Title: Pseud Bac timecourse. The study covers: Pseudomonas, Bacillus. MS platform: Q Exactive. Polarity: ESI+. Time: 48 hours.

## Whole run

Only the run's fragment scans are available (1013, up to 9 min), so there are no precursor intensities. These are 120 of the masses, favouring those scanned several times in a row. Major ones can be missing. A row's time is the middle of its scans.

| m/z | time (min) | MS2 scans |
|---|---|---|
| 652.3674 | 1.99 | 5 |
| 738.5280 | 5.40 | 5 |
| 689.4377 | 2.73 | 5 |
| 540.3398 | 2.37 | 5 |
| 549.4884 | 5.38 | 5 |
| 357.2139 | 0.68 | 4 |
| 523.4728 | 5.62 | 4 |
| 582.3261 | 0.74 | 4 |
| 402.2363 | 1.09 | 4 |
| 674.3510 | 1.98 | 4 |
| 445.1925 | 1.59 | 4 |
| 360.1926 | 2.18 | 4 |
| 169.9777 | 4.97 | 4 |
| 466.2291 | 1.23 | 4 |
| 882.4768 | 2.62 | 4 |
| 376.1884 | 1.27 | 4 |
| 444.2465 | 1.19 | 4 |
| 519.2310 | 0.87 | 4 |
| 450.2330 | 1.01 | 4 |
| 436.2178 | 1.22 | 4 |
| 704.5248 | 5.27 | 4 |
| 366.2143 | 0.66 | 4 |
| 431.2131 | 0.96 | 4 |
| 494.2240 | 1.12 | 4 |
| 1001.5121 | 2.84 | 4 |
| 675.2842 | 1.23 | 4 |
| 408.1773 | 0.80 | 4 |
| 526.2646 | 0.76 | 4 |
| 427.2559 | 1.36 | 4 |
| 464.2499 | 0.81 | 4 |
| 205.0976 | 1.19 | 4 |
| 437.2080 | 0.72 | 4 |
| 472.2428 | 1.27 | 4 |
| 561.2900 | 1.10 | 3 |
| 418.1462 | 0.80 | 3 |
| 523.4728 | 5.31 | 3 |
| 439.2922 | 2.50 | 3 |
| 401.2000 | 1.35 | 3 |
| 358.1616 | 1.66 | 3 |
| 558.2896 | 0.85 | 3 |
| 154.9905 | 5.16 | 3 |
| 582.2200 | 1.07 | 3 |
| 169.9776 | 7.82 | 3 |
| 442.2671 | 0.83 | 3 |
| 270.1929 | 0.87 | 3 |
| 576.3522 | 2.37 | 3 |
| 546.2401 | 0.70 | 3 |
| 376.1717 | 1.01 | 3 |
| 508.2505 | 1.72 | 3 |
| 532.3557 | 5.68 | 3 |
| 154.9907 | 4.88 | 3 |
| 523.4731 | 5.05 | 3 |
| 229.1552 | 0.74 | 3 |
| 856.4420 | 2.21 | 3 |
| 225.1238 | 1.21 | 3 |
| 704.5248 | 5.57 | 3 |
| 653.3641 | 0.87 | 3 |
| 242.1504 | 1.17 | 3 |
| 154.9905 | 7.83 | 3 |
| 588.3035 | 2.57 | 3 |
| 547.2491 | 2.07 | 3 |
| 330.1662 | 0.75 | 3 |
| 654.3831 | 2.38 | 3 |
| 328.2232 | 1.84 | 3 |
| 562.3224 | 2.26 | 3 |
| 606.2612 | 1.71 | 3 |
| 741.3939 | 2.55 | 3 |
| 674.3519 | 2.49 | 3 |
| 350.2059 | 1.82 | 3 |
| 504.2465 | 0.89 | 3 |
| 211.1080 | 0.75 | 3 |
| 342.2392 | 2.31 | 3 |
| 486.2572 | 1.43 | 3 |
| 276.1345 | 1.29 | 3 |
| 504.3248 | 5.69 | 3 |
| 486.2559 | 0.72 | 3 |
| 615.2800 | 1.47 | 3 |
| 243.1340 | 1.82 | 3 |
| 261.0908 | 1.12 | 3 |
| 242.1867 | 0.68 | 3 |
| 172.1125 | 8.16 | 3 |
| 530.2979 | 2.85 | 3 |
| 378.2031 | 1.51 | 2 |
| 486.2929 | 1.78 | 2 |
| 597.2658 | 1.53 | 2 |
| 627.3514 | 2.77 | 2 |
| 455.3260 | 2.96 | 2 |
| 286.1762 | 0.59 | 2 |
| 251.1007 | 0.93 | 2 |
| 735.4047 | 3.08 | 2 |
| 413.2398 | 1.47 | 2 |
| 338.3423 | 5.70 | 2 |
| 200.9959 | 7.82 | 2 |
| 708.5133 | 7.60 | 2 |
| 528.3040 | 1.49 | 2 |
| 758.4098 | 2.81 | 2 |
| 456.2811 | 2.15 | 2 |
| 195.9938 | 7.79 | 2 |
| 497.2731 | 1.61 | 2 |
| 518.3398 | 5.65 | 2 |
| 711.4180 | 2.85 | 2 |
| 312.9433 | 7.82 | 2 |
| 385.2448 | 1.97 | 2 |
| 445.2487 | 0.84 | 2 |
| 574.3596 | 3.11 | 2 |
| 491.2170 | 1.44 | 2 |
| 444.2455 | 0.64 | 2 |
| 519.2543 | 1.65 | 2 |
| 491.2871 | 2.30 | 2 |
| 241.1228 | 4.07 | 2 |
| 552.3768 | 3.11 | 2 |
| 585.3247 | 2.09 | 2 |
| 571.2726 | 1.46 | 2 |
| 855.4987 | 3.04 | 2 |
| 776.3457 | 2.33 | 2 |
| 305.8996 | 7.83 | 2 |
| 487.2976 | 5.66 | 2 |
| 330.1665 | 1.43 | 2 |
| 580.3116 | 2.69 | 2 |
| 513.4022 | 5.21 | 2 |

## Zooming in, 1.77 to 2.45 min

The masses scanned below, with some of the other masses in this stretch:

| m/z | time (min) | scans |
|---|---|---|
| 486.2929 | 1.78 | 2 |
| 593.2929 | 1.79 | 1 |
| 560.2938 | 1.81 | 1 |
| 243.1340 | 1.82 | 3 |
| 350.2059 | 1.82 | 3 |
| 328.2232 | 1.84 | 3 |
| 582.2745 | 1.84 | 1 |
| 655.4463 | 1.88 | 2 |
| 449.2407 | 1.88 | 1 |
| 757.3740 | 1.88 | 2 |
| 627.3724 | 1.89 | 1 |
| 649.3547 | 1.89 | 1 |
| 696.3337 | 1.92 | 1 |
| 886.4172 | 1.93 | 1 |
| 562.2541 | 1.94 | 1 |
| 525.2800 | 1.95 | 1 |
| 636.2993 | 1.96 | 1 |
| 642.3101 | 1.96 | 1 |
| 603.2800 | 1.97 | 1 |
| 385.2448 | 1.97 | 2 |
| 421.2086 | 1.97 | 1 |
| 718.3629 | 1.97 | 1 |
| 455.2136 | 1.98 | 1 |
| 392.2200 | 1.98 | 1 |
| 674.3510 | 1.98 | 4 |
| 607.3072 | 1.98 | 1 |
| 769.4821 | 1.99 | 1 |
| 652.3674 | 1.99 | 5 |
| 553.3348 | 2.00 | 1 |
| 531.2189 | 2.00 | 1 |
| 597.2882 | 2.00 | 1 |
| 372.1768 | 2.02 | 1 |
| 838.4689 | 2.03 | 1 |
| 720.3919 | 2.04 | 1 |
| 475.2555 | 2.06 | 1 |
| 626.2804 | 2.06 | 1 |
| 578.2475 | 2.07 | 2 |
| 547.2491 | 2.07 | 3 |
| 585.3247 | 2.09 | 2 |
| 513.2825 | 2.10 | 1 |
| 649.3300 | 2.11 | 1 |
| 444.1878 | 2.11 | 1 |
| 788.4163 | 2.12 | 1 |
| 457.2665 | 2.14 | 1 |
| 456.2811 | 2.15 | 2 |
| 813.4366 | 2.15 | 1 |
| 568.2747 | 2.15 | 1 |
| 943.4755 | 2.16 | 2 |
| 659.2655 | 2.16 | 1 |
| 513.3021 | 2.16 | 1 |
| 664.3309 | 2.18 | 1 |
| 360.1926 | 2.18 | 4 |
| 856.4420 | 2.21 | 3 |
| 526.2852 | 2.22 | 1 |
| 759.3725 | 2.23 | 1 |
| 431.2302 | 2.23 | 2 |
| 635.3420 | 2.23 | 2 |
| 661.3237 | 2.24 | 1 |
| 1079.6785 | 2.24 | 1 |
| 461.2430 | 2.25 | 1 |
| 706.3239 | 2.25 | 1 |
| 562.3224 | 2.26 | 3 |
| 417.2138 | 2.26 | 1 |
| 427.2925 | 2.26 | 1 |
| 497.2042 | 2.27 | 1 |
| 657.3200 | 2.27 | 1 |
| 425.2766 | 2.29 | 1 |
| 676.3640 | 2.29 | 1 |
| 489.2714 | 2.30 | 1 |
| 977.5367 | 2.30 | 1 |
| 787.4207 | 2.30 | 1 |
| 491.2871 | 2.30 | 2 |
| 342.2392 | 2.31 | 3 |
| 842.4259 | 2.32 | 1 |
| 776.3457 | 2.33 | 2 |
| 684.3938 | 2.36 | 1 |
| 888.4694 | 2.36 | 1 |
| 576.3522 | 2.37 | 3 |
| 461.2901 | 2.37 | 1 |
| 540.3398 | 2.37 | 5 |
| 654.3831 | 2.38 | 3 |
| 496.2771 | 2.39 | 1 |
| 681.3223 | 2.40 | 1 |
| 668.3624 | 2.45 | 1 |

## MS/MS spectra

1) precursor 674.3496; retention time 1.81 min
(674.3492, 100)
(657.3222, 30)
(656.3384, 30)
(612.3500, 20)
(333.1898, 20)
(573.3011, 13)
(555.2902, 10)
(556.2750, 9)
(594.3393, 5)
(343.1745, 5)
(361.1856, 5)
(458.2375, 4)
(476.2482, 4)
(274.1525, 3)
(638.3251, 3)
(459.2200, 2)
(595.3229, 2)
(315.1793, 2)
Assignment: Best ion formula, uncertain: C30H49N7NaO9+. Confidence 0.64.
Annotated peaks:
- m/z 595.3229 C29H44N6NaO6+ (CH5NO3 lost)
- m/z 612.3500 C29H47N7NaO6+ (CH2O3 lost)
- m/z 656.3384 C30H47N7NaO8+ (H2O lost)
- m/z 657.3222 C30H46N6NaO9+ (NH3 lost)
- m/z 674.3492 precursor

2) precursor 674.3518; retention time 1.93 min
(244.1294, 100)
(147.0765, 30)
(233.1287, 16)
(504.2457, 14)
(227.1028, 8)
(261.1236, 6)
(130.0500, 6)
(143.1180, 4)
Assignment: Ion C30H49N7NaO9+, likely [M+Na]+ of C30H49N7O9; structure open. Confidence 0.89. Likely class: Polypeptides. This ion alone may not settle the call.
Annotated peaks:
- m/z 130.0500 C5H8NO3+
- m/z 147.0765 C5H11N2O3+
- m/z 233.1287 C13H17N2O2+
- m/z 261.1236 C14H17N2O3+

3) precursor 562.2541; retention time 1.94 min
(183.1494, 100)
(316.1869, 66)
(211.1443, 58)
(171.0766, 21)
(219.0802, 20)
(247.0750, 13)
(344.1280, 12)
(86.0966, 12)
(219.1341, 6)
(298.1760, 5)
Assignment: Ion C23H40N5O9S+, likely [M+H]+ of C23H39N5O9S; structure open. Confidence 1.00.
Annotated peaks:
- m/z 86.0966 C5H12N+
- m/z 171.0766 C7H11N2O3+
- m/z 183.1494 C10H19N2O+
- m/z 211.1443 C11H19N2O2+
- m/z 219.1341 C9H19N2O4+
- m/z 298.1760 C14H24N3O4+
- m/z 316.1869 C14H26N3O5+
- m/z 344.1280 C14H22N3O5S+
Candidates for C23H39N5O9S [M+H]+, with the chance of each:
- CCC(C)C(NC(=O)C1CCCN1C(=O)C(CCSC)NC(=O)C(N)CC(=O)O)C(=O)NC(CO)C(=O)O (in silico): 0.11
- CSCCC(NC(=O)C(N)CC(=O)O)C(=O)N1CCCC1C(=O)NC(CC(C)C)C(=O)NC(CO)C(=O)O (in silico): 0.06
- not listed: 0.83

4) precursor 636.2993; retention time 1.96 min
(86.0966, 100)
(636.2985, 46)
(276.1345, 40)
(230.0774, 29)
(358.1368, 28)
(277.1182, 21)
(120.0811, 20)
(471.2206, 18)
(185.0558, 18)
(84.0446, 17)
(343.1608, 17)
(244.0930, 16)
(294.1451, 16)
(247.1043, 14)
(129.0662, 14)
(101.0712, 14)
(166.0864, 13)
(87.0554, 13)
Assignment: Ion C28H42N7O10+, likely [M+H]+ of C28H41N7O10; structure open. Confidence 1.00.
Annotated peaks:
- m/z 84.0446 C4H6NO+
- m/z 86.0966 C5H12N+
- m/z 87.0554 C3H7N2O+
- m/z 101.0712 C4H9N2O+
- m/z 120.0811 C8H10N+
- m/z 129.0662 C5H9N2O2+
- m/z 166.0864 C9H12NO2+
- m/z 185.0558 C7H9N2O4+
- m/z 247.1043 C8H15N4O5+
- m/z 276.1345 C14H18N3O3+
- m/z 358.1368 C13H20N5O7+
- m/z 636.2985 precursor
Candidates for C28H41N7O10 [M+H]+, with the chance of each:
- CCC(C)C(N)C(=O)NC(CC(N)=O)C(=O)NC(CC(=O)O)C(=O)NC(CCC(N)=O)C(=O)NC(Cc1ccccc1)C(=O)O (in silico): 0.13
- not listed: 0.87

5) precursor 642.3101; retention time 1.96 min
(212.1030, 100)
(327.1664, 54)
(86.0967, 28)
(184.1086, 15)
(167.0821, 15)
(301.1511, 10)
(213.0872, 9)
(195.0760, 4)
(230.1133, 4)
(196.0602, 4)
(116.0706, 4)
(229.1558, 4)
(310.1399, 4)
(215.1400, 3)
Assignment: The ion is C27H44N7O11+. Confidence 0.99.
Annotated peaks:
- m/z 86.0967 C5H12N+
- m/z 167.0821 C8H11N2O2+
- m/z 184.1086 C8H14N3O2+
- m/z 195.0760 C9H11N2O3+
- m/z 196.0602 C9H10NO4+
- m/z 212.1030 C9H14N3O3+
- m/z 213.0872 C9H13N2O4+
- m/z 230.1133 C9H16N3O4+

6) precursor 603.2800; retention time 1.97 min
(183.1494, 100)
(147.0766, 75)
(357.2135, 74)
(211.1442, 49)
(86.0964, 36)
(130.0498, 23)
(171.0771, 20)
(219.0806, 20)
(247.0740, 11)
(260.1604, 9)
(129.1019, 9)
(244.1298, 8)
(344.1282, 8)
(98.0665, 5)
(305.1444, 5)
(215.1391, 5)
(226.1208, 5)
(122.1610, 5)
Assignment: Ion C25H43N6O9S+, likely [M+H]+ of C25H42N6O9S; structure open. Confidence 0.99. Likely class: Polypeptides.
Annotated peaks:
- m/z 86.0964 C5H12N+
- m/z 129.1019 C6H13N2O+
- m/z 130.0498 C5H8NO3+
- m/z 147.0766 C5H11N2O3+
- m/z 171.0771 C7H11N2O3+
- m/z 183.1494 C10H19N2O+
- m/z 211.1442 C11H19N2O2+
- m/z 215.1391 C10H19N2O3+
- m/z 244.1298 C10H18N3O4+
- m/z 260.1604 C11H22N3O4+
- m/z 344.1282 C14H22N3O5S+
Candidates for C25H42N6O9S [M+H]+, with the chance of each:
- CSCCC(NC(=O)C(N)CC(=O)O)C(=O)N1CCCC1C(=O)NC(CC(C)C)C(=O)NC(CCC(N)=O)C(=O)O (in silico): 0.07
- CCC(C)C(NC(=O)C1CCCN1C(=O)C(CCSC)NC(=O)C(N)CC(=O)O)C(=O)NC(CCC(N)=O)C(=O)O (in silico): 0.04
- not listed: 0.89

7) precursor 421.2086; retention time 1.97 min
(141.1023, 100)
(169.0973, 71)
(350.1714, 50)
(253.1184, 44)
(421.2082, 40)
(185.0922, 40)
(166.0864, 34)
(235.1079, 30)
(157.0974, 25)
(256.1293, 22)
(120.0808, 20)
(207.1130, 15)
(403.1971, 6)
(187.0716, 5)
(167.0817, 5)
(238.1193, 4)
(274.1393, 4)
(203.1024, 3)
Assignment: Ion C20H29N4O6+, likely [M+H]+ of C20H28N4O6; structure open. Confidence 1.00.
Annotated peaks:
- m/z 120.0808 C8H10N+
- m/z 141.1023 C7H13N2O+
- m/z 157.0974 C7H13N2O2+
- m/z 166.0864 C9H12NO2+
- m/z 167.0817 C8H11N2O2+
- m/z 169.0973 C8H13N2O2+
- m/z 185.0922 C8H13N2O3+
- m/z 187.0716 C7H11N2O4+
- m/z 207.1130 C11H15N2O2+
- m/z 235.1079 C12H15N2O3+ (C8H14N2O3 lost)
- m/z 238.1193 C11H16N3O3+ (C9H13NO3 lost)
- m/z 253.1184 C12H17N2O4+ (C8H12N2O2 lost)
- m/z 256.1293 C11H18N3O4+ (C9H11NO2 lost)
- m/z 350.1714 C17H24N3O5+ (C3H5NO lost)
- m/z 403.1971 C20H27N4O5+ (H2O lost)
- m/z 421.2082 precursor
Candidates for C20H28N4O6 [M+H]+, with the chance of each:
- CC(N)C(=O)N1CCCC1C(=O)NC(CO)C(=O)NC(Cc1ccccc1)C(=O)O (in silico): 0.22
- not listed: 0.78

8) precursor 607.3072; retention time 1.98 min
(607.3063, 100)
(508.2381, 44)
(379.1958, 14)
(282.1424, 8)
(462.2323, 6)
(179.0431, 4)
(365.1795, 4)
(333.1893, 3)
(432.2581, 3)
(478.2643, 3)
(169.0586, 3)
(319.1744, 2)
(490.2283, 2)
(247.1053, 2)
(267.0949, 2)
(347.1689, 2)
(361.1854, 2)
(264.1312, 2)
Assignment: Ion C26H44N6NaO9+, likely [M+Na]+ of C26H44N6O9; structure open. Confidence 1.00.
Annotated peaks:
- m/z 169.0586 C5H10N2NaO3+
- m/z 179.0431 C6H8N2NaO3+
- m/z 478.2643 C21H37N5NaO6+ (C5H7NO3 lost)
- m/z 607.3063 precursor

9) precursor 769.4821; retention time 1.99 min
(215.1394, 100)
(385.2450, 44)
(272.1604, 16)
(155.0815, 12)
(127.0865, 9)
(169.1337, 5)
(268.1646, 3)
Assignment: The ion is C36H65N8O10+. Confidence 0.99.
Annotated peaks:
- m/z 127.0865 C6H11N2O+
- m/z 155.0815 C7H11N2O2+
- m/z 169.1337 C9H17N2O+
- m/z 215.1394 C10H19N2O3+
- m/z 272.1604 C12H22N3O4+
Candidates for C18H32N4O5 [2M+H]+, with the chance of each:
- CC(C)CC(N)C(=O)NCC(=O)N1CCCC1C(=O)NC(C(=O)O)C(C)C (in silico): 0.11
- CCC(C)C(N)C(=O)NCC(=O)N1CCCC1C(=O)NC(C(=O)O)C(C)C (in silico): 0.09
- not listed: 0.80

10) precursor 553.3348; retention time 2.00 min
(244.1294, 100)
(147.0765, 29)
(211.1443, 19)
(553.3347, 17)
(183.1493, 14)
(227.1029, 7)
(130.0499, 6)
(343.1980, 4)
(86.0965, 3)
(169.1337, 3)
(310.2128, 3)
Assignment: Tentatively CC(C)CC(N)C(=O)N1CCCC1C(=O)NC(C(=O)N1CCCC1C(=O)NC(CCC(N)=O)C(=O)O)C(C)C or a related isomer (C26H44N6O7, [M+H]+). Confidence 0.54.
Annotated peaks:
- m/z 130.0499 C5H8NO3+
- m/z 147.0765 C5H11N2O3+
- m/z 183.1493 C10H19N2O+
- m/z 211.1443 C11H19N2O2+
- m/z 244.1294 C10H18N3O4+
- m/z 553.3347 precursor

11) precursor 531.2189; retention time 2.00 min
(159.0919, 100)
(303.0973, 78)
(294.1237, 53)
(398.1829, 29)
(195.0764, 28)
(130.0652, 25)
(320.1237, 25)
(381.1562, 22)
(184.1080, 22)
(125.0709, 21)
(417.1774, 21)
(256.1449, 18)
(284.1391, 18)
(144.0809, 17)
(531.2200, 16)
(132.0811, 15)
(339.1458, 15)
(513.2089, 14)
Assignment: Ion C24H31N6O8+, likely [M+H]+ of C24H30N6O8; structure open. Confidence 0.97.
Annotated peaks:
- m/z 125.0709 C6H9N2O+
- m/z 130.0652 C9H8N+
- m/z 132.0811 C9H10N+
- m/z 144.0809 C10H10N+
- m/z 159.0919 C10H11N2+
- m/z 184.1080 C8H14N3O2+
- m/z 195.0764 C9H11N2O3+
- m/z 256.1449 C15H18N3O+
- m/z 284.1391 C16H18N3O2+
- m/z 294.1237 C17H16N3O2+
- m/z 303.0973 C15H15N2O5+
- m/z 320.1237 C15H18N3O5+
- m/z 417.1774 C20H25N4O6+ (C4H6N2O2 lost)
- m/z 513.2089 C24H29N6O7+ (H2O lost)
- m/z 531.2200 precursor
Candidates for C24H30N6O8 [M+H]+, with the chance of each:
- NC(=O)CC(N)C(=O)N1CCCC1C(=O)NC(Cc1c[nH]c2ccccc12)C(=O)NC(CC(=O)O)C(=O)O (in silico): 0.22
- not listed: 0.78

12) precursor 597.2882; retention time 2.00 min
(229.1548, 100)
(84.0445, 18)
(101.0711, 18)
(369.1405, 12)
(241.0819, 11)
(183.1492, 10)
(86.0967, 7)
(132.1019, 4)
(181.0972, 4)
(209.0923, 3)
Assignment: Ion C26H41N6O10+, likely [M+H]+ of C26H40N6O10; structure open. Confidence 0.96.
Annotated peaks:
- m/z 84.0445 C4H6NO+
- m/z 86.0967 C5H12N+
- m/z 101.0711 C4H9N2O+
- m/z 132.1019 C6H14NO2+
- m/z 183.1492 C10H19N2O+
- m/z 229.1548 C11H21N2O3+
- m/z 241.0819 C10H13N2O5+
- m/z 369.1405 C15H21N4O7+
Candidates for C26H40N6O10 [M+H]+, with the chance of each:
- CCC(C)C(NC(=O)C1CCCN1C(=O)C(CCC(N)=O)NC(=O)C(CCC(=O)O)NC(=O)C1CCC(=O)N1)C(=O)O (in silico): 0.11
- CC(C)CC(NC(=O)C1CCCN1C(=O)C(CCC(N)=O)NC(=O)C(CCC(=O)O)NC(=O)C1CCC(=O)N1)C(=O)O (in silico): 0.03
- not listed: 0.86

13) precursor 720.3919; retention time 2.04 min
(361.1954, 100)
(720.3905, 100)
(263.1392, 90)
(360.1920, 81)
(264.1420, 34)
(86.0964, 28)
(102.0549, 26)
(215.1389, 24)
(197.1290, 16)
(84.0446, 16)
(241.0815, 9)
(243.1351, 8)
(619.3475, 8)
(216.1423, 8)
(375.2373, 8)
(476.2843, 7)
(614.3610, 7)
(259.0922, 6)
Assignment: Ion C32H55N7NaO10+, likely [M+Na]+ of C32H55N7O10; structure open. Confidence 0.91. Likely class: Polypeptides. This ion alone may not settle the call.
Annotated peaks:
- m/z 84.0446 C4H6NO+
- m/z 86.0964 C5H12N+
- m/z 102.0549 C4H8NO2+
- m/z 197.1290 C10H17N2O2+
- m/z 215.1389 C10H19N2O3+
- m/z 263.1392 C14H19N2O3+
- m/z 720.3905 precursor

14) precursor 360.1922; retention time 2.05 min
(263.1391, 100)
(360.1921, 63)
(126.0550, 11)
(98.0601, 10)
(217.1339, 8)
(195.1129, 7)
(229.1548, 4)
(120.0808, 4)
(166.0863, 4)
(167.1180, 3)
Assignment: Tentatively Pro-Pro-Phe, O=C(O)C(Cc1ccccc1)NC(=O)C1CCCN1C(=O)C1CCCN1 or a related isomer (C19H25N3O4, [M+H]+). Confidence 0.53.
Annotated peaks:
- m/z 98.0601 C5H8NO+
- m/z 126.0550 C6H8NO2+
- m/z 195.1129 C10H15N2O2+ (C9H11NO2 lost)
- m/z 217.1339 C13H17N2O+ (C6H9NO3 lost)
- m/z 263.1391 C14H19N2O3+ (C5H7NO lost)
- m/z 360.1921 precursor
Candidates for C19H25N3O4 [M+H]+, with the chance of each:
- Pro-Pro-Phe, O=C(O)C(Cc1ccccc1)NC(=O)C1CCCN1C(=O)C1CCCN1: 0.38
- Pro-Phe-Pro, O=C(NC(Cc1ccccc1)C(=O)N1CCCC1C(=O)O)C1CCCN1: 0.09
- not listed: 0.53

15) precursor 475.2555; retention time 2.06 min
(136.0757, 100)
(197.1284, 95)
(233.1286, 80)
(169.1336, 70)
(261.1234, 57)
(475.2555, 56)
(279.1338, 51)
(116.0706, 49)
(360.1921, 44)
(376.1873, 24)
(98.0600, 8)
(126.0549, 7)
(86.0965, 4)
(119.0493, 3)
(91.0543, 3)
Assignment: Ion C24H35N4O6+, likely [M+H]+ of C24H34N4O6; structure open. Confidence 1.00.
Annotated peaks:
- m/z 86.0965 C5H12N+
- m/z 98.0600 C5H8NO+
- m/z 116.0706 C5H10NO2+
- m/z 126.0549 C6H8NO2+
- m/z 136.0757 C8H10NO+
- m/z 169.1336 C9H17N2O+
- m/z 197.1284 C10H17N2O2+
- m/z 233.1286 C13H17N2O2+
- m/z 261.1234 C14H17N2O3+
- m/z 279.1338 C14H19N2O4+ (C10H16N2O2 lost)
- m/z 360.1921 C19H26N3O4+ (C5H9NO2 lost)
- m/z 376.1873 C19H26N3O5+ (C5H9NO lost)
- m/z 475.2555 precursor
Candidates for C24H34N4O6 [M+H]+, with the chance of each:
- CC(C)C(N)C(=O)N1CCCC1C(=O)NC(Cc1ccc(O)cc1)C(=O)N1CCCC1C(=O)O (in silico): 0.23
- not listed: 0.77

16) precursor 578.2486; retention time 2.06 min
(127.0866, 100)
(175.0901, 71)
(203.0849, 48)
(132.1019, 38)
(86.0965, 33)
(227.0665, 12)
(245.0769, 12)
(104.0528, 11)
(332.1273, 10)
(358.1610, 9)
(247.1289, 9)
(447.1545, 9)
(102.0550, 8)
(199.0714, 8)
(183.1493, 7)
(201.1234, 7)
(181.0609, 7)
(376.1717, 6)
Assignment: Fragments with one fitting formula: 102.0550 C4H8NO2+, 86.0965 C5H12N+. Commonly read as 86.0965 (leucine or isoleucine immonium), though other structures fit.

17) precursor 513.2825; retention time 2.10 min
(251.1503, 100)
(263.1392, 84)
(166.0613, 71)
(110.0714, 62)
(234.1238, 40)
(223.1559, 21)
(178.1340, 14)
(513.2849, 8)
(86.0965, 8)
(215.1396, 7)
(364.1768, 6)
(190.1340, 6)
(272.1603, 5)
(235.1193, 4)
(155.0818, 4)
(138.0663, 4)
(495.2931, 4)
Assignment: Ion C26H37N6O5+, likely [M+H]+ of C26H36N6O5; structure open. Confidence 1.00.
Annotated peaks:
- m/z 86.0965 C5H12N+
- m/z 110.0714 C5H8N3+
- m/z 155.0818 C7H11N2O2+
- m/z 166.0613 C7H8N3O2+
- m/z 178.1340 C10H16N3+
- m/z 190.1340 C11H16N3+
- m/z 215.1396 C10H19N2O3+
- m/z 223.1559 C11H19N4O+
- m/z 234.1238 C12H16N3O2+
- m/z 235.1193 C11H15N4O2+
- m/z 251.1503 C12H19N4O2+
- m/z 263.1392 C14H19N2O3+
- m/z 272.1603 C12H22N3O4+
- m/z 364.1768 C20H22N5O2+ (C6H15NO3 lost)
- m/z 513.2849 precursor
Candidates for C26H36N6O5 [M+H]+, with the chance of each:
- Angiotensin I/II (5-8), CCC(C)C(N)C(=O)NC(Cc1cnc[nH]1)C(=O)N1CCCC1C(=O)NC(Cc1ccccc1)C(=O)O: 0.34
- CC(C)CC(N)C(=O)NC(Cc1cnc[nH]1)C(=O)N1CCCC1C(=O)NC(Cc1ccccc1)C(=O)O (in silico): 0.11
- not listed: 0.55

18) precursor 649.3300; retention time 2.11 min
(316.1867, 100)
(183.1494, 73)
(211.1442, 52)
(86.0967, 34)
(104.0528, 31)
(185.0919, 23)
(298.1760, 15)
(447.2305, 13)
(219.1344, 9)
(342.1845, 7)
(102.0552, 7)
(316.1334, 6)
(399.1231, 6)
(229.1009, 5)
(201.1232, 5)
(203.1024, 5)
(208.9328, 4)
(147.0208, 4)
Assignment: Fragments with one fitting formula: 102.0552 C4H8NO2+, 86.0967 C5H12N+. Commonly read as 86.0967 (leucine or isoleucine immonium), though other structures fit.

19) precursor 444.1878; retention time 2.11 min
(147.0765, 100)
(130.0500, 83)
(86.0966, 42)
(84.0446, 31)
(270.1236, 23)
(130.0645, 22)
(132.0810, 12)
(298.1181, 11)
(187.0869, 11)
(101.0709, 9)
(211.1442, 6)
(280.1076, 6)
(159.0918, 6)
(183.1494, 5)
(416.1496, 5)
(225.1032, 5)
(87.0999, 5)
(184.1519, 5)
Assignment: Ion C21H26N5O6+, likely [M+H]+ of C21H25N5O6; structure open. Confidence 0.98.
Annotated peaks:
- m/z 84.0446 C4H6NO+
- m/z 86.0966 C5H12N+
- m/z 101.0709 C4H9N2O+
- m/z 130.0500 C5H8NO3+
- m/z 130.0645 C9H8N+
- m/z 132.0810 C9H10N+
- m/z 147.0765 C5H11N2O3+
- m/z 159.0918 C10H11N2+
- m/z 183.1494 C10H19N2O+
- m/z 187.0869 C11H11N2O+
- m/z 211.1442 C11H19N2O2+
- m/z 225.1032 C14H13N2O+
- m/z 270.1236 C15H16N3O2+ (C6H10N2O4 lost)
- m/z 280.1076 C16H14N3O2+ (C5H12N2O4 lost)
- m/z 298.1181 C16H16N3O3+ (C5H10N2O3 lost)
Candidates for C21H25N5O6 [M+H]+, with the chance of each:
- NC(=O)CCC(NC(=O)C(Cc1c[nH]c2ccccc12)NC(=O)C1CCC(=O)N1)C(=O)O (in silico): 0.19
- not listed: 0.81

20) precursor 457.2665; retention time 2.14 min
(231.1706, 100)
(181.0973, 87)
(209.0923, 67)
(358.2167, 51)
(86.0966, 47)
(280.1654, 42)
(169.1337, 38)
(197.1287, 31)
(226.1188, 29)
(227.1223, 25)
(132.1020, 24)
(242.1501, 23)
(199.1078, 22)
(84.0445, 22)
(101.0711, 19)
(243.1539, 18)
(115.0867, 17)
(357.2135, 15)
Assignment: Ion C21H37N4O7+, likely [M+H]+ of C21H36N4O7; structure open. Confidence 0.99.
Annotated peaks:
- m/z 84.0445 C4H6NO+
- m/z 86.0966 C5H12N+
- m/z 101.0711 C4H9N2O+
- m/z 115.0867 C5H11N2O+
- m/z 132.1020 C6H14NO2+
- m/z 169.1337 C9H17N2O+
- m/z 181.0973 C9H13N2O2+
- m/z 197.1287 C10H17N2O2+
- m/z 199.1078 C9H15N2O3+
- m/z 209.0923 C10H13N2O3+
- m/z 226.1188 C10H16N3O3+
- m/z 231.1706 C11H23N2O3+
- m/z 242.1501 C11H20N3O3+
- m/z 280.1654 C14H22N3O3+ (C7H15NO4 lost)
- m/z 357.2135 C16H29N4O5+ (C5H8O2 lost)
Candidates for C21H36N4O7 [M+H]+, with the chance of each:
- CC(C)CC(NC(=O)C(NC(=O)C1CCCN1C(=O)C(N)CCC(=O)O)C(C)C)C(=O)O (in silico): 0.06
- CCC(C)C(NC(=O)C(NC(=O)C1CCCN1C(=O)C(N)CCC(=O)O)C(C)C)C(=O)O (in silico): 0.05
- not listed: 0.89

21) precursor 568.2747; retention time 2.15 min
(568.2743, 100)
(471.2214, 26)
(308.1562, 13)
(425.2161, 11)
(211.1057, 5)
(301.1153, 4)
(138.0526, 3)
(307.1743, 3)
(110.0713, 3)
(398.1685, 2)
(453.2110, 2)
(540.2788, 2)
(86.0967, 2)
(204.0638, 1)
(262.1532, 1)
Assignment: Ion C27H39N5NaO7+, likely [M+Na]+ of C27H39N5O7; structure open. Confidence 1.00.
Annotated peaks:
- m/z 86.0967 C5H12N+
- m/z 110.0713 C5H8N3+
- m/z 138.0526 C5H9NNaO2+
- m/z 211.1057 C8H16N2NaO3+
- m/z 425.2161 C21H30N4NaO4+ (C6H9NO3 lost)
- m/z 540.2788 C26H39N5NaO6+ (CO lost)
- m/z 568.2743 precursor
Candidates for C27H39N5O7 [M+Na]+, with the chance of each:
- CC(N)C(=O)NC(C(=O)N1CCCC1C(=O)NC(Cc1ccc(O)cc1)C(=O)N1CCCC1C(=O)O)C(C)C: 0.08
- CC(C)CC(N)C(=O)NCC(=O)N1CCCC1C(=O)NC(Cc1ccc(O)cc1)C(=O)N1CCCC1C(=O)O (in silico): 0.05
- not listed: 0.87

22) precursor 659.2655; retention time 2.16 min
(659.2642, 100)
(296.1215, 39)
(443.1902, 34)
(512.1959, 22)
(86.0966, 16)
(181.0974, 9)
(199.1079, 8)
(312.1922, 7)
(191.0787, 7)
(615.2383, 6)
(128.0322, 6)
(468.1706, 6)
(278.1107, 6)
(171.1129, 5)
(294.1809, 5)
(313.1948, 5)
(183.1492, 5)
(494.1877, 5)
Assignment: Ion C28H40N6NaO11+, likely [M+Na]+ of C28H40N6O11; structure open. Confidence 0.92.
Annotated peaks:
- m/z 86.0966 C5H12N+
- m/z 128.0322 C3H7NNaO3+
- m/z 171.1129 C8H15N2O2+
- m/z 181.0974 C9H13N2O2+
- m/z 183.1492 C10H19N2O+
- m/z 199.1079 C9H15N2O3+
- m/z 512.1959 C19H31N5NaO10+ (C9H9NO lost)
- m/z 659.2642 precursor

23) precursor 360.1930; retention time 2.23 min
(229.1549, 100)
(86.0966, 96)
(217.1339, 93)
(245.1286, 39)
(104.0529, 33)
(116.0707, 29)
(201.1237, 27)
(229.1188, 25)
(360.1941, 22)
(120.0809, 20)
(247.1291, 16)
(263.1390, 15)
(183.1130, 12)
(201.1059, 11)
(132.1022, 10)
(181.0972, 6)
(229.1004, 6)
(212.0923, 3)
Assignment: The ion is C19H26N3O4+. Possibly formed in the source. Confidence 0.94.
Annotated peaks:
- m/z 86.0966 C5H12N+
- m/z 116.0707 C5H10NO2+
- m/z 120.0809 C8H10N+
- m/z 132.1022 C6H14NO2+
- m/z 181.0972 C9H13N2O2+ (C10H13NO2 lost)
- m/z 183.1130 C9H15N2O2+ (C10H11NO2 lost)
- m/z 201.1237 C9H17N2O3+ (C10H9NO lost)
- m/z 217.1339 C13H17N2O+ (C6H9NO3 lost)
- m/z 229.1004 C18H13+
- m/z 229.1188 C10H17N2O4+ (C9H9N lost)
- m/z 229.1549 C11H21N2O3+ (C8H5NO lost)
- m/z 245.1286 C14H17N2O2+ (C5H9NO2 lost)
- m/z 263.1390 C14H19N2O3+ (C5H7NO lost)
- m/z 360.1941 precursor

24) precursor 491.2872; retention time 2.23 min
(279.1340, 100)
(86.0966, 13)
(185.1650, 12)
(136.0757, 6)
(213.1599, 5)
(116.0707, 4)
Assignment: Ion C25H39N4O6+, likely [M+H]+ of C25H38N4O6; structure open. Confidence 1.00.
Annotated peaks:
- m/z 86.0966 C5H12N+
- m/z 136.0757 C8H10NO+
- m/z 185.1650 C10H21N2O+
- m/z 213.1599 C11H21N2O2+
- m/z 279.1340 C14H19N2O4+
Candidates for C25H38N4O6 [M+H]+, with the chance of each:
- CCC(C)C(NC(=O)C(N)C(C)C)C(=O)N1CCCC1C(=O)NC(Cc1ccc(O)cc1)C(=O)O (in silico): 0.05
- CC(C)CC(N)C(=O)NC(C(=O)N1CCCC1C(=O)NC(Cc1ccc(O)cc1)C(=O)O)C(C)C (in silico): 0.03
- CCC(C)C(N)C(=O)NC(C(=O)N1CCCC1C(=O)NC(Cc1ccc(O)cc1)C(=O)O)C(C)C (in silico): 0.03
- CC(C)CC(NC(=O)C(N)C(C)C)C(=O)N1CCCC1C(=O)NC(Cc1ccc(O)cc1)C(=O)O (in silico): 0.03
- not listed: 0.86

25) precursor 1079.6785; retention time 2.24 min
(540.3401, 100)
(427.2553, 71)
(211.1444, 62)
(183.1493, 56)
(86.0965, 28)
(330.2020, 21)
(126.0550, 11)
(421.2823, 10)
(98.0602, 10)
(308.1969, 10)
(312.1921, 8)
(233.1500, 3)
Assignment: Best ion formula, uncertain: C52H91N10O14+. This ion alone may not settle the call. Confidence 0.71.
Annotated peaks:
- m/z 86.0965 C5H12N+
- m/z 98.0602 C5H8NO+
- m/z 126.0550 C6H8NO2+
- m/z 183.1493 C10H19N2O+
- m/z 211.1444 C11H19N2O2+
- m/z 308.1969 C16H26N3O3+

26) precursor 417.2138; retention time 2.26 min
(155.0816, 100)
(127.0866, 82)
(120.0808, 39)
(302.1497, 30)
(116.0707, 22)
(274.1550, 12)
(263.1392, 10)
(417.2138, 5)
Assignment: Ion C21H29N4O5+, likely [M+H]+ of C21H28N4O5; structure open. Confidence 0.99.
Annotated peaks:
- m/z 116.0707 C5H10NO2+
- m/z 120.0808 C8H10N+
- m/z 127.0866 C6H11N2O+
- m/z 155.0816 C7H11N2O2+
- m/z 263.1392 C14H19N2O3+ (C7H10N2O2 lost)
- m/z 274.1550 C15H20N3O2+ (C6H9NO3 lost)
- m/z 302.1497 C16H20N3O3+ (C5H9NO2 lost)
- m/z 417.2138 precursor
Candidates for C21H28N4O5 [M+H]+, with the chance of each:
- NCC(=O)N1CCCC1C(=O)NC(Cc1ccccc1)C(=O)N1CCCC1C(=O)O (in silico): 0.21
- not listed: 0.79

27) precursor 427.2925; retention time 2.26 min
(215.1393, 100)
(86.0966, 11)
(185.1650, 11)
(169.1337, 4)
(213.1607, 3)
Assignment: Ion C21H39N4O5+, likely [M+H]+ of C21H38N4O5; structure open. Confidence 1.00.
Annotated peaks:
- m/z 86.0966 C5H12N+
- m/z 169.1337 C9H17N2O+
- m/z 185.1650 C10H21N2O+
- m/z 215.1393 C10H19N2O3+

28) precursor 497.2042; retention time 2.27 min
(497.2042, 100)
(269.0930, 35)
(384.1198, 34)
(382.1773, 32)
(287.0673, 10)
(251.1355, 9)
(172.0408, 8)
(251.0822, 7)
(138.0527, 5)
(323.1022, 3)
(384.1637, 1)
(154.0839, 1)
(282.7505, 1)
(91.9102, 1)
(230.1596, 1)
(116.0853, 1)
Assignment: Ion C20H34N4NaO7S+, likely [M+Na]+ of C20H34N4O7S; structure open. Confidence 0.99.
Annotated peaks:
- m/z 138.0527 C5H9NNaO2+
- m/z 154.0839 C6H13NNaO2+
- m/z 172.0408 C5H11NNaO2S+
- m/z 382.1773 C16H29N3NaO4S+ (C4H5NO3 lost)
- m/z 384.1198 C14H23N3NaO6S+ (C6H11NO lost)
- m/z 497.2042 precursor
Candidates for C20H34N4O7S [M+Na]+, with the chance of each:
- CCC(C)C(NC(=O)C1CCCN1C(=O)C(CCSC)NC(=O)C(N)CC(=O)O)C(=O)O (in silico): 0.08
- CSCCC(NC(=O)C(N)CC(=O)O)C(=O)N1CCCC1C(=O)NC(CC(C)C)C(=O)O (in silico): 0.06
- not listed: 0.86

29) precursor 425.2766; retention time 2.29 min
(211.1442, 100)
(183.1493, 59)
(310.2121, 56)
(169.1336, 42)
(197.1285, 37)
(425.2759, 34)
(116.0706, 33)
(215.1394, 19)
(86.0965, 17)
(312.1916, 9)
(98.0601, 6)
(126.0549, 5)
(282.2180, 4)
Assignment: Ion C21H37N4O5+, likely [M+H]+ of C21H36N4O5; structure open. Confidence 1.00.
Annotated peaks:
- m/z 86.0965 C5H12N+
- m/z 98.0601 C5H8NO+
- m/z 116.0706 C5H10NO2+
- m/z 126.0549 C6H8NO2+
- m/z 169.1336 C9H17N2O+
- m/z 183.1493 C10H19N2O+
- m/z 197.1285 C10H17N2O2+
- m/z 211.1442 C11H19N2O2+
- m/z 215.1394 C10H19N2O3+
- m/z 310.2121 C16H28N3O3+ (C5H9NO2 lost)
- m/z 312.1916 C15H26N3O4+ (C6H11NO lost)
- m/z 425.2759 precursor
Candidates for C21H36N4O5 [M+H]+, with the chance of each:
- CC(C)CC(N)C(=O)N1CCCC1C(=O)NC(C(=O)N1CCCC1C(=O)O)C(C)C (in silico): 0.14
- CCC(C)C(N)C(=O)N1CCCC1C(=O)NC(C(=O)N1CCCC1C(=O)O)C(C)C (in silico): 0.04
- not listed: 0.82

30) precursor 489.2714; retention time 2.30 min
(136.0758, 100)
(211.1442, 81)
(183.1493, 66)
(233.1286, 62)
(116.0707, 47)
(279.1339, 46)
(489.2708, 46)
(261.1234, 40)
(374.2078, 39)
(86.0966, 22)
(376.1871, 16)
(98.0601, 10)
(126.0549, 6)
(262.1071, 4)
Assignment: Tentatively CC(C)CC(N)C(=O)N1CCCC1C(=O)NC(Cc1ccc(O)cc1)C(=O)N1CCCC1C(=O)O or a related isomer (C25H36N4O6, [M+H]+). Confidence 0.52.
Annotated peaks:
- m/z 86.0966 C5H12N+
- m/z 98.0601 C5H8NO+
- m/z 116.0707 C5H10NO2+
- m/z 126.0549 C6H8NO2+
- m/z 136.0758 C8H10NO+
- m/z 183.1493 C10H19N2O+
- m/z 211.1442 C11H19N2O2+
- m/z 233.1286 C13H17N2O2+
- m/z 261.1234 C14H17N2O3+
- m/z 279.1339 C14H19N2O4+
- m/z 374.2078 C20H28N3O4+ (C5H9NO2 lost)
- m/z 376.1871 C19H26N3O5+ (C6H11NO lost)
- m/z 489.2708 precursor
Candidates for C25H36N4O6 [M+H]+, with the chance of each:
- CC(C)CC(N)C(=O)N1CCCC1C(=O)NC(Cc1ccc(O)cc1)C(=O)N1CCCC1C(=O)O: 0.34
- CCC(C)C(N)C(=O)N1CCCC1C(=O)NC(Cc1ccc(O)cc1)C(=O)N1CCCC1C(=O)O (in silico): 0.06
- not listed: 0.60

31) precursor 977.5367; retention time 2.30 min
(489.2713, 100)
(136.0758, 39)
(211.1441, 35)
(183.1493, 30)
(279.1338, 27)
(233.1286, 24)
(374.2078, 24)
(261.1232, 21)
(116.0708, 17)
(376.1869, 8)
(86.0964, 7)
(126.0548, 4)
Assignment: Comes out with scan 30, and together they fit one molecule, C25H36N4O6, as [M+H]+ there and [2M+H]+ here. So this ion is probably C50H73N8O12+.
Annotated peaks:
- m/z 86.0964 C5H12N+
- m/z 116.0708 C5H10NO2+
- m/z 136.0758 C8H10NO+
- m/z 183.1493 C10H19N2O+
- m/z 211.1441 C11H19N2O2+
- m/z 233.1286 C13H17N2O2+
- m/z 261.1232 C14H17N2O3+
- m/z 279.1338 C14H19N2O4+

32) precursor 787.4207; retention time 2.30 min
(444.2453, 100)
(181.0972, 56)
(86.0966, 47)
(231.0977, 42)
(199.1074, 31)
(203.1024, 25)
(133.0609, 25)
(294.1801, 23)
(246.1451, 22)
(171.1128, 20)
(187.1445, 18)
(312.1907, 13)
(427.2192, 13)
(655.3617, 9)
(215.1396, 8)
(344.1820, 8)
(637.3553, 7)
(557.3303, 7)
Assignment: Ion C34H59N8O13+, likely [M+H]+ of C34H58N8O13; structure open. Confidence 0.93.
Annotated peaks:
- m/z 86.0966 C5H12N+
- m/z 133.0609 C4H9N2O3+
- m/z 171.1128 C8H15N2O2+
- m/z 181.0972 C9H13N2O2+
- m/z 187.1445 C9H19N2O2+
- m/z 199.1074 C9H15N2O3+
- m/z 203.1024 C8H15N2O4+
- m/z 215.1396 C10H19N2O3+
- m/z 655.3617 C25H51N8O12+ (C9H8O lost)

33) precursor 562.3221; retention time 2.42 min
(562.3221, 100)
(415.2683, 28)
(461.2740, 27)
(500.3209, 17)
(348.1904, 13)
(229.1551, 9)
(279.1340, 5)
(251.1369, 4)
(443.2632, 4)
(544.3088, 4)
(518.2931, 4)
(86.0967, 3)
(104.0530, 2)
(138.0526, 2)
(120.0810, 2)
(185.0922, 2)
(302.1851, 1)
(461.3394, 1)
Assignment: Tentatively CCC(C)C(N)C(=O)N1CCCC1C(=O)N1CCCC1C(=O)NC(CC(C)C)C(=O)NC(C(=O)O)C(C)O or a related isomer (C26H45N5O7, [M+Na]+). Confidence 0.52.
Annotated peaks:
- m/z 86.0967 C5H12N+
- m/z 120.0810 C8H10N+
- m/z 138.0526 C5H9NNaO2+
- m/z 185.0922 C8H13N2O3+
- m/z 279.1340 C14H19N2O4+
- m/z 500.3209 C25H43N5NaO4+ (CH2O3 lost)
- m/z 518.2931 C24H41N5NaO6+ (C2H4O lost)
- m/z 544.3088 C26H43N5NaO6+ (H2O lost)
- m/z 562.3221 precursor
Candidates for C26H45N5O7 [M+Na]+, with the chance of each:
- CCC(C)C(N)C(=O)N1CCCC1C(=O)N1CCCC1C(=O)NC(CC(C)C)C(=O)NC(C(=O)O)C(C)O: 0.26
- CCC(C)C(N)C(=O)N1CCCC1C(=O)N1CCCC1C(=O)NC(C(=O)NC(C(=O)O)C(C)O)C(C)CC (in silico): 0.05
- CC(C)CC(N)C(=O)N1CCCC1C(=O)N1CCCC1C(=O)NC(CC(C)C)C(=O)NC(C(=O)O)C(C)O (in silico): 0.03
- CCC(C)C(NC(=O)C1CCCN1C(=O)C1CCCN1C(=O)C(N)CC(C)C)C(=O)NC(C(=O)O)C(C)O (in silico): 0.03
- not listed: 0.63

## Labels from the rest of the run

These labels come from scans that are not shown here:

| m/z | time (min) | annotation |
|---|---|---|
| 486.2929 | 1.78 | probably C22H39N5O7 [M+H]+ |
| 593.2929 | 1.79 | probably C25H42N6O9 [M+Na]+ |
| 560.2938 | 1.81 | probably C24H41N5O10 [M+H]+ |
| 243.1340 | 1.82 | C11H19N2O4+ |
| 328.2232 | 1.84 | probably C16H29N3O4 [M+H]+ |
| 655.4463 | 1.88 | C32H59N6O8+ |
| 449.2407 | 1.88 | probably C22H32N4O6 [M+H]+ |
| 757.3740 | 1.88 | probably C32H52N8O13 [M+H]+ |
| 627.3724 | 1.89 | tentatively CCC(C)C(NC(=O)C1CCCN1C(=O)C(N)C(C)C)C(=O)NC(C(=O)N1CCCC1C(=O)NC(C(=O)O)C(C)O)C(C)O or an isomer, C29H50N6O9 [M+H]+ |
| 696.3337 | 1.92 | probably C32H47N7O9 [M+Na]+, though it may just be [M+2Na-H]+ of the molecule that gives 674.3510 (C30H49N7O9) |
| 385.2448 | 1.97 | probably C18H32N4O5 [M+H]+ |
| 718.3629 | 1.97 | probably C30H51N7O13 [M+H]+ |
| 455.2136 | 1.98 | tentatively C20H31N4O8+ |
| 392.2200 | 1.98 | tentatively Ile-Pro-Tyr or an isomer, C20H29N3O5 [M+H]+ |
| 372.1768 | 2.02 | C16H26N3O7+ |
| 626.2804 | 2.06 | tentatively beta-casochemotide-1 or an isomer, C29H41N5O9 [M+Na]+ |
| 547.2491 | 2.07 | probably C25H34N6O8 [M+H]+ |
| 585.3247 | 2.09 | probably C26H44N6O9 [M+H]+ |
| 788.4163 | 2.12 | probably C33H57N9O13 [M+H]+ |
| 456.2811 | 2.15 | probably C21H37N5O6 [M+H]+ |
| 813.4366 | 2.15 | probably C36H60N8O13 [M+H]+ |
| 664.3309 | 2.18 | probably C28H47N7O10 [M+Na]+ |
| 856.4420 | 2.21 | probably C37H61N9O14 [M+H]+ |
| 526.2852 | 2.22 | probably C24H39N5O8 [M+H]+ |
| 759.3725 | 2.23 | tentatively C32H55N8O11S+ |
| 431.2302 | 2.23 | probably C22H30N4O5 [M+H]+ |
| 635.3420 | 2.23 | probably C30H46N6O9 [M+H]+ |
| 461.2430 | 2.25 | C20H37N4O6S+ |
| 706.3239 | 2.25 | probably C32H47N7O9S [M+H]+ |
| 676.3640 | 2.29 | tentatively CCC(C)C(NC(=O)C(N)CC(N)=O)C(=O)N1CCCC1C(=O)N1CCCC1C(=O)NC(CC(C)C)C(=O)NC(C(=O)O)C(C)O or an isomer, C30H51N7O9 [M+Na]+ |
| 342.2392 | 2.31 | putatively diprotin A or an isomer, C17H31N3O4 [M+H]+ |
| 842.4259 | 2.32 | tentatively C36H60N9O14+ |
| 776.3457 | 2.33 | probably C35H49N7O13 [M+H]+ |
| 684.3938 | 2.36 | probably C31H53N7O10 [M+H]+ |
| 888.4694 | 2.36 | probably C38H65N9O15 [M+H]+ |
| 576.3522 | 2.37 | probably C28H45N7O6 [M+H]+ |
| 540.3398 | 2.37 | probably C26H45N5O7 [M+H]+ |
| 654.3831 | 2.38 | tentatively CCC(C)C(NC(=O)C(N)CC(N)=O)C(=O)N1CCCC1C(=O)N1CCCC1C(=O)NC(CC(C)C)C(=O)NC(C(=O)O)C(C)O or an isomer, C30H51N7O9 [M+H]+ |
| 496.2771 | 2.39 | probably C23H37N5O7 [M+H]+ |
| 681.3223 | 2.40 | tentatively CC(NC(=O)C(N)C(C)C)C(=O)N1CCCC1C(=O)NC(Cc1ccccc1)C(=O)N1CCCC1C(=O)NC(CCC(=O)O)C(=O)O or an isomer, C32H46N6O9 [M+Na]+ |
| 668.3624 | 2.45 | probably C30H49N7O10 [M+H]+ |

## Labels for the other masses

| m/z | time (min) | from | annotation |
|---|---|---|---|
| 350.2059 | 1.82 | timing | probably [M+Na]+ of the molecule that gives 328.2232 (C16H29N3O4) |
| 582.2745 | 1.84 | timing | probably [M+Na]+ of the molecule that gives 560.2938 (C24H41N5O10) |
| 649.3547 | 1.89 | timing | probably [M+Na]+ of the molecule that gives 627.3724 (C29H50N6O9) |
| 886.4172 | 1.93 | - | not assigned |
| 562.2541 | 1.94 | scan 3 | probably C23H39N5O9S [M+H]+ |
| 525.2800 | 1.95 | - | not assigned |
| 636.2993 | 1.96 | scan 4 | probably C28H41N7O10 [M+H]+ |
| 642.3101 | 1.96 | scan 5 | C27H44N7O11+ |
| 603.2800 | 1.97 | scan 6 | probably C25H42N6O9S [M+H]+ |
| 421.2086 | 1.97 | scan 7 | probably C20H28N4O6 [M+H]+ |
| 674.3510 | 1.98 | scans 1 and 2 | probably C30H49N7O9 [M+Na]+ |
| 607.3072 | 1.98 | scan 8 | probably C26H44N6O9 [M+Na]+ |
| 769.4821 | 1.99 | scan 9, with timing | probably [2M+H]+ of the molecule that gives 385.2448 (C18H32N4O5) |
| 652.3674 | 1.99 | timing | probably [M+H]+ of the molecule that gives 674.3510 (C30H49N7O9) |
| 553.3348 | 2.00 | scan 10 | tentatively CC(C)CC(N)C(=O)N1CCCC1C(=O)NC(C(=O)N1CCCC1C(=O)NC(CCC(N)=O)C(=O)O)C(C)C or an isomer, C26H44N6O7 [M+H]+ |
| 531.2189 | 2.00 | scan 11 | probably C24H30N6O8 [M+H]+ |
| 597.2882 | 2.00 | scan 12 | probably C26H40N6O10 [M+H]+ |
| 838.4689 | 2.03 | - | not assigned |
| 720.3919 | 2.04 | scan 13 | probably C32H55N7O10 [M+Na]+ |
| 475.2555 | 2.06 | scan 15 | probably C24H34N4O6 [M+H]+ |
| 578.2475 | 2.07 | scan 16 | not assigned |
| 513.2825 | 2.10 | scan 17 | probably C26H36N6O5 [M+H]+ |
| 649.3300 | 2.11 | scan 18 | not assigned |
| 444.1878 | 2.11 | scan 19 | probably C21H25N5O6 [M+H]+ |
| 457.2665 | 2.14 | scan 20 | probably C21H36N4O7 [M+H]+ |
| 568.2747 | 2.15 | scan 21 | probably C27H39N5O7 [M+Na]+ |
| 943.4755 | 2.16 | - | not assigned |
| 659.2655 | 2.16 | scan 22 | probably C28H40N6O11 [M+Na]+ |
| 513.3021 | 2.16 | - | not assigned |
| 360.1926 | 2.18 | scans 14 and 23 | tentatively Pro-Pro-Phe or an isomer, C19H25N3O4 [M+H]+ |
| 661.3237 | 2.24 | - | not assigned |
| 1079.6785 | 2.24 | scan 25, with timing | probably [2M+H]+ of the molecule that gives 562.3224 (C26H45N5O7) |
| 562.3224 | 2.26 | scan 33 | tentatively CCC(C)C(N)C(=O)N1CCCC1C(=O)N1CCCC1C(=O)NC(CC(C)C)C(=O)NC(C(=O)O)C(C)O or an isomer, C26H45N5O7 [M+Na]+ |
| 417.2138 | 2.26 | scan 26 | probably C21H28N4O5 [M+H]+ |
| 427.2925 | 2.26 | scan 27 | probably C21H38N4O5 [M+H]+ |
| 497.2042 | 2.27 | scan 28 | probably C20H34N4O7S [M+Na]+ |
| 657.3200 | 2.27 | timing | probably [M+Na]+ of the molecule that gives 635.3420 (C30H46N6O9) |
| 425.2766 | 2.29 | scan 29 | probably C21H36N4O5 [M+H]+ |
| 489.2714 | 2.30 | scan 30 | tentatively CC(C)CC(N)C(=O)N1CCCC1C(=O)NC(Cc1ccc(O)cc1)C(=O)N1CCCC1C(=O)O or an isomer, C25H36N4O6 [M+H]+ |
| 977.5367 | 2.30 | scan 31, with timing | probably [2M+H]+ of the molecule that gives 489.2714 (C25H36N4O6) |
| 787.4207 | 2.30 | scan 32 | probably C34H58N8O13 [M+H]+ |
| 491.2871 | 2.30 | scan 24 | probably C25H38N4O6 [M+H]+ |
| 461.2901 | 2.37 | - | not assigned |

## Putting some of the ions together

- At 1.81 min, 2 masses probably come from one molecule, C24H41N5O10: 560.2938 [M+H]+ and 582.2745 [M+Na]+.
- At 1.84 min, 2 masses probably come from one molecule, C16H29N3O4: 328.2232 [M+H]+ and 350.2059 [M+Na]+.
- At 1.89 min, 2 masses probably come from one molecule, tentatively CCC(C)C(NC(=O)C1CCCN1C(=O)C(N)C(C)C)C(=O)NC(C(=O)N1CCCC1C(=O)NC(C(=O)O)C(C)O)C(C)O or an isomer (C29H50N6O9): 627.3724 [M+H]+ and 649.3547 [M+Na]+.
- At 1.97 min, 2 masses probably come from one molecule, C18H32N4O5: 385.2448 [M+H]+ and 769.4821 [2M+H]+.
- At 1.98 min, 2 masses probably come from one molecule, C30H49N7O9: 674.3510 [M+Na]+ and 652.3674 [M+H]+.
- At 2.23 min, 2 masses probably come from one molecule, C30H46N6O9: 635.3420 [M+H]+ and 657.3200 [M+Na]+.
- At 2.26 min, 2 masses probably come from one molecule, tentatively CCC(C)C(N)C(=O)N1CCCC1C(=O)N1CCCC1C(=O)NC(CC(C)C)C(=O)NC(C(=O)O)C(C)O or an isomer (C26H45N5O7): 562.3224 [M+Na]+ and 1079.6785 [2M+H]+.
- At 2.30 min, 2 masses probably come from one molecule, tentatively CC(C)CC(N)C(=O)N1CCCC1C(=O)NC(Cc1ccc(O)cc1)C(=O)N1CCCC1C(=O)O or an isomer (C25H36N4O6): 489.2714 [M+H]+ and 977.5367 [2M+H]+.